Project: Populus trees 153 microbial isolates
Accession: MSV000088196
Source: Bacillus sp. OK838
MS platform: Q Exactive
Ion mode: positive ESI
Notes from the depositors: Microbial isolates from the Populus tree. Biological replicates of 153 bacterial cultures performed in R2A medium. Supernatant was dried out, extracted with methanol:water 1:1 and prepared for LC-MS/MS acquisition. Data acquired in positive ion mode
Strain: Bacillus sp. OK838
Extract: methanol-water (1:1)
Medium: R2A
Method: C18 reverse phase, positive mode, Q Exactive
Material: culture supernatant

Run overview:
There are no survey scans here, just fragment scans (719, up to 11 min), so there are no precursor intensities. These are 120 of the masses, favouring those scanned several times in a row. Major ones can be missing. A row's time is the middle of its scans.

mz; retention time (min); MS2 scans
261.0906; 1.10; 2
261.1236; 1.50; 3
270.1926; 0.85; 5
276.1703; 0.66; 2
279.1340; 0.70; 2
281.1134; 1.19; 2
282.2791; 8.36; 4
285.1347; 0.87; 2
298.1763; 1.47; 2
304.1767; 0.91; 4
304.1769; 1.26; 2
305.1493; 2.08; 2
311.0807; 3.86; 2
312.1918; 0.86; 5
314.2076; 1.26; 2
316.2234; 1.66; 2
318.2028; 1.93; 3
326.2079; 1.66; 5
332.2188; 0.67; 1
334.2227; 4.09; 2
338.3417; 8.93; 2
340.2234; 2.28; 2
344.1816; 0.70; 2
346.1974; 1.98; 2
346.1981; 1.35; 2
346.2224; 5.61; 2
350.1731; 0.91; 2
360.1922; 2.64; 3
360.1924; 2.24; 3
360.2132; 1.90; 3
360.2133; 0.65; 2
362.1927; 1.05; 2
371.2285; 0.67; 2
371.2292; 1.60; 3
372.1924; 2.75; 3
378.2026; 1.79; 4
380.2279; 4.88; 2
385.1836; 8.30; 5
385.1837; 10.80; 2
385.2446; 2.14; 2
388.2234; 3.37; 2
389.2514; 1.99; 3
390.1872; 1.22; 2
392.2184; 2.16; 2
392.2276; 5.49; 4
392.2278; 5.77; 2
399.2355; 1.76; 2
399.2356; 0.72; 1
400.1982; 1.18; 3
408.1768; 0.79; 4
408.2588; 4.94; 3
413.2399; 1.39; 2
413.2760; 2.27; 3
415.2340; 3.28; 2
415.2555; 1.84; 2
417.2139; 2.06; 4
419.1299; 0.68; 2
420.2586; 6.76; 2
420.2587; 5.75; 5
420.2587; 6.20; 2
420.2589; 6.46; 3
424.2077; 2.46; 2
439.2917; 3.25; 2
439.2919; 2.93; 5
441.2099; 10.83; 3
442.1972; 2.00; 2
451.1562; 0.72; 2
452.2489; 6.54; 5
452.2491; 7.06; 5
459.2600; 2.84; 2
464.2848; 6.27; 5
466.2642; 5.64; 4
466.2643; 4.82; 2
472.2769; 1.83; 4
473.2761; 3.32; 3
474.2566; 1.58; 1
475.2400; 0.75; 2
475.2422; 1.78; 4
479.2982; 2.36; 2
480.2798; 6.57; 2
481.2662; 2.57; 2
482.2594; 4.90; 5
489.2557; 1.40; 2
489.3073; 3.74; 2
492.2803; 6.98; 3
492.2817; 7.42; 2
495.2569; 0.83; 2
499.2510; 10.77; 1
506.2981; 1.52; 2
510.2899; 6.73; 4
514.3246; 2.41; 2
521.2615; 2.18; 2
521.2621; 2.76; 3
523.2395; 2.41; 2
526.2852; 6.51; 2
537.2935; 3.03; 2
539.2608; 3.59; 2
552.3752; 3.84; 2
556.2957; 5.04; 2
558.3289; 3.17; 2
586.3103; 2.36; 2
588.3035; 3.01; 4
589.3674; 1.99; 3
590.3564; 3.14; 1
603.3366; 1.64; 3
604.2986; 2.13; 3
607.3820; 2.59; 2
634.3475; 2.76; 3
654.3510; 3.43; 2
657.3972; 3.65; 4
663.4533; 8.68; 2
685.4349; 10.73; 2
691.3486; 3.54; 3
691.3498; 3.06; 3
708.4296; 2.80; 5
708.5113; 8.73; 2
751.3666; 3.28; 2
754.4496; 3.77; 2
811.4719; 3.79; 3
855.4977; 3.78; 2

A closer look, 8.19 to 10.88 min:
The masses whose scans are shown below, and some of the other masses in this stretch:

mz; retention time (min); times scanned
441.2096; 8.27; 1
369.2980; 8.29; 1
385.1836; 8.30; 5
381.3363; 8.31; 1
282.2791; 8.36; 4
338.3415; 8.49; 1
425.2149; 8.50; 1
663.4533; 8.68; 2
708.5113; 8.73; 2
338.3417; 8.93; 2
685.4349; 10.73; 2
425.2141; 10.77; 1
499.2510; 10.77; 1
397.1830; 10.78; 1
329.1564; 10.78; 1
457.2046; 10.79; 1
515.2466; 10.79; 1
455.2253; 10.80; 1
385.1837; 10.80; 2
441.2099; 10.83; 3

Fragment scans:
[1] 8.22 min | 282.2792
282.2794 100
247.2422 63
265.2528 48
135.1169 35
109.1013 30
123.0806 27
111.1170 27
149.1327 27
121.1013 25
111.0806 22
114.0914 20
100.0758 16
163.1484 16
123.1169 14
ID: A weak lead: FA 18:1 amide, C18H35NO, [M+H]+. Estimated probability 0.55.
Fragment ions:
- 100.0758 = C5H10NO+
- 109.1013 = C8H13+
- 111.0806 = C7H11O+
- 111.1170 = C8H15+
- 114.0914 = C6H12NO+
- 121.1013 = C9H13+
- 123.0806 = C8H11O+
- 123.1169 = C9H15+
- 135.1169 = C10H15+
- 149.1327 = C11H17+
- 247.2422 = C18H31+ (loss of H2O + NH3)
- 265.2528 = C18H33O+ (loss of NH3)
- 282.2794 = precursor

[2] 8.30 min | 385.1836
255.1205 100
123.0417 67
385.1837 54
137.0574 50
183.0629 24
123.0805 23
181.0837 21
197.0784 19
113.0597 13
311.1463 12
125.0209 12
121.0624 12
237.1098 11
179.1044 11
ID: Best ion formula, uncertain: C17H30NaO8+. Estimated probability 0.60.
Fragment ions:
- 113.0597 = C6H9O2+
- 121.0624 = C6H10NaO+
- 123.0417 = C5H8NaO2+
- 123.0805 = C8H11O+
- 125.0209 = C4H6NaO3+
- 137.0574 = C6H10NaO2+
- 179.1044 = C9H16NaO2+
- 181.0837 = C8H14NaO3+
- 183.0629 = C7H12NaO4+
- 197.0784 = C8H14NaO4+
- 237.1098 = C11H18NaO4+
- 255.1205 = C11H20NaO5+
- 311.1463 = C14H24NaO6+ (loss of C3H6O2)
- 385.1837 = precursor

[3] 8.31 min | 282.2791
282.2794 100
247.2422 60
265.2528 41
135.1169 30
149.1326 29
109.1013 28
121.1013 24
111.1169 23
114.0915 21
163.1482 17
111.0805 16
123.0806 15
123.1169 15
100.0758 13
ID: A weak lead: FA 18:1 amide, C18H35NO, [M+H]+. Estimated probability 0.52.
Fragment ions:
- 100.0758 = C5H10NO+
- 109.1013 = C8H13+
- 111.0805 = C7H11O+
- 111.1169 = C8H15+
- 114.0915 = C6H12NO+
- 121.1013 = C9H13+
- 123.0806 = C8H11O+
- 123.1169 = C9H15+
- 135.1169 = C10H15+
- 149.1326 = C11H17+
- 247.2422 = C18H31+ (loss of H2O + NH3)
- 265.2528 = C18H33O+ (loss of NH3)
- 282.2794 = precursor

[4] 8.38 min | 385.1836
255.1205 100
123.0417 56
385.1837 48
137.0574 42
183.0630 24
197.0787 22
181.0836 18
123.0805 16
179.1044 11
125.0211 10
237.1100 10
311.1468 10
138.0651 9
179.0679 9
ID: Best ion formula, uncertain: C17H30NaO8+. Estimated probability 0.60.
Fragment ions:
- 123.0417 = C5H8NaO2+
- 123.0805 = C8H11O+
- 125.0211 = C4H6NaO3+
- 137.0574 = C6H10NaO2+
- 179.0679 = C8H12NaO3+
- 179.1044 = C9H16NaO2+
- 181.0836 = C8H14NaO3+
- 183.0630 = C7H12NaO4+
- 197.0787 = C8H14NaO4+
- 237.1100 = C11H18NaO4+
- 255.1205 = C11H20NaO5+
- 311.1468 = C14H24NaO6+ (loss of C3H6O2)
- 385.1837 = precursor

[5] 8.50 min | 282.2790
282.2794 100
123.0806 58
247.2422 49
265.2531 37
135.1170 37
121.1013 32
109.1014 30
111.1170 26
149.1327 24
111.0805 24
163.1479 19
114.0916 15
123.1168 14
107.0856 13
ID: A weak lead: FA 18:1 amide, C18H35NO, [M+H]+. Estimated probability 0.56.
Fragment ions:
- 107.0856 = C8H11+
- 109.1014 = C8H13+
- 111.0805 = C7H11O+
- 111.1170 = C8H15+
- 114.0916 = C6H12NO+
- 121.1013 = C9H13+
- 123.0806 = C8H11O+
- 123.1168 = C9H15+
- 135.1170 = C10H15+
- 149.1327 = C11H17+
- 247.2422 = C18H31+ (loss of H2O + NH3)
- 265.2531 = C18H33O+ (loss of NH3)
- 282.2794 = precursor

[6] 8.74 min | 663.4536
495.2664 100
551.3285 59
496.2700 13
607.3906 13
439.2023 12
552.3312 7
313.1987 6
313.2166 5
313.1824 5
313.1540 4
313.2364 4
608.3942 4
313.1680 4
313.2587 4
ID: [M+H]+ of C42H63O4P, probably Tris(2,4-di-tert-butylphenyl)phosphate, CC(C)(C)c1ccc(OP(=O)(Oc2ccc(C(C)(C)C)cc2C(C)(C)C)Oc2ccc(C(C)(C)C)cc2C(C)(C)C)c(C(C)(C)C)c1. Estimated probability 0.81. Likely class: Organic phosphoric acids and derivatives.
Chance of each structure for C42H63O4P [M+H]+:
- Tris(2,4-di-tert-butylphenyl)phosphate, CC(C)(C)c1ccc(OP(=O)(Oc2ccc(C(C)(C)C)cc2C(C)(C)C)Oc2ccc(C(C)(C)C)cc2C(C)(C)C)c(C(C)(C)C)c1, p=0.81
- not listed, p=0.19
Fragment ions:
- 439.2023 = C26H32O4P+
- 495.2664 = C30H40O4P+
- 551.3285 = C34H48O4P+
- 607.3906 = C38H56O4P+ (loss of C4H8)

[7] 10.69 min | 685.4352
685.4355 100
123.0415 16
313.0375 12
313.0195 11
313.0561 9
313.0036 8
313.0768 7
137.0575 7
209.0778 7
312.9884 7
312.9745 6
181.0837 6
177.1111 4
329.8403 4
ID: Best ion formula, uncertain: C42H63NaO4P+. This ion alone may not settle the call.

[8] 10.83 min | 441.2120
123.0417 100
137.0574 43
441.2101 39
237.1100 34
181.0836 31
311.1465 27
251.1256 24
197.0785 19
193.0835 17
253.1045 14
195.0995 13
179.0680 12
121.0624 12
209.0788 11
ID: Ion C20H34NaO9+, likely [M+Na]+ of C20H34O9; structure open. Estimated probability 0.86.
Fragment ions:
- 121.0624 = C6H10NaO+
- 123.0417 = C5H8NaO2+
- 137.0574 = C6H10NaO2+
- 179.0680 = C8H12NaO3+
- 181.0836 = C8H14NaO3+
- 193.0835 = C9H14NaO3+
- 195.0995 = C9H16NaO3+
- 197.0785 = C8H14NaO4+
- 209.0788 = C9H14NaO4+
- 237.1100 = C11H18NaO4+
- 251.1256 = C12H20NaO4+
- 253.1045 = C11H18NaO5+
- 311.1465 = C14H24NaO6+
- 441.2101 = precursor

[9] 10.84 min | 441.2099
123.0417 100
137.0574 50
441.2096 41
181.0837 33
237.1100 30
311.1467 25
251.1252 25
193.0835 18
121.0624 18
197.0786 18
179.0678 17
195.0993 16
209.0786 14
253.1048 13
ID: Ion C20H34NaO9+, likely [M+Na]+ of C20H34O9; structure open. Estimated probability 0.86.
Fragment ions:
- 121.0624 = C6H10NaO+
- 123.0417 = C5H8NaO2+
- 137.0574 = C6H10NaO2+
- 179.0678 = C8H12NaO3+
- 181.0837 = C8H14NaO3+
- 193.0835 = C9H14NaO3+
- 195.0993 = C9H16NaO3+
- 197.0786 = C8H14NaO4+
- 209.0786 = C9H14NaO4+
- 237.1100 = C11H18NaO4+
- 251.1252 = C12H20NaO4+
- 253.1048 = C11H18NaO5+
- 311.1467 = C14H24NaO6+
- 441.2096 = precursor

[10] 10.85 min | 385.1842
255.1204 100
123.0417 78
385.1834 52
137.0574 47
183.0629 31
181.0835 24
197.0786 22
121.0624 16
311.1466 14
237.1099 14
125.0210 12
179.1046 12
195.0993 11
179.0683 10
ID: Best ion formula, uncertain: C17H30NaO8+. Estimated probability 0.60.
Fragment ions:
- 121.0624 = C6H10NaO+
- 123.0417 = C5H8NaO2+
- 125.0210 = C4H6NaO3+
- 137.0574 = C6H10NaO2+
- 179.0683 = C8H12NaO3+
- 179.1046 = C9H16NaO2+
- 181.0835 = C8H14NaO3+
- 183.0629 = C7H12NaO4+
- 195.0993 = C9H16NaO3+
- 197.0786 = C8H14NaO4+
- 237.1099 = C11H18NaO4+
- 255.1204 = C11H20NaO5+
- 311.1466 = C14H24NaO6+ (loss of C3H6O2)
- 385.1834 = precursor

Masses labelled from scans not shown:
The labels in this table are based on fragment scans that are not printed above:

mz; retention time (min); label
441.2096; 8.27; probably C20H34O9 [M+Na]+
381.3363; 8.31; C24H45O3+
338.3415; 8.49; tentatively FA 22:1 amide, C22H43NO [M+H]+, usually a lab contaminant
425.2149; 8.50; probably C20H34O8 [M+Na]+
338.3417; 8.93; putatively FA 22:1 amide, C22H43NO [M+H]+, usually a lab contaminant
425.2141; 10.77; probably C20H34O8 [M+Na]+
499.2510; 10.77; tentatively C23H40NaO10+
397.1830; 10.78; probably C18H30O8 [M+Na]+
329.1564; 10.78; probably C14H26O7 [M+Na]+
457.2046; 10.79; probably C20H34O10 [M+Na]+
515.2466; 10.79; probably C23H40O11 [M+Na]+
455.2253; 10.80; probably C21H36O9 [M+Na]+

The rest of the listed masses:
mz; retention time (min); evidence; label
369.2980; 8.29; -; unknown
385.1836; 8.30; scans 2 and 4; tentatively C17H30NaO8+
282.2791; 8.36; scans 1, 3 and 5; tentatively FA 18:1 amide, C18H35NO [M+H]+, usually a lab contaminant
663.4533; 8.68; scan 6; likely Tris(2,4-di-tert-butylphenyl)phosphate, C42H63O4P [M+H]+, usually a lab contaminant
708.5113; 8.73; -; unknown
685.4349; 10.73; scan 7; tentatively C42H63NaO4P+
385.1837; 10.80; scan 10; tentatively C17H30NaO8+
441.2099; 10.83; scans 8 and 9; probably C20H34O9 [M+Na]+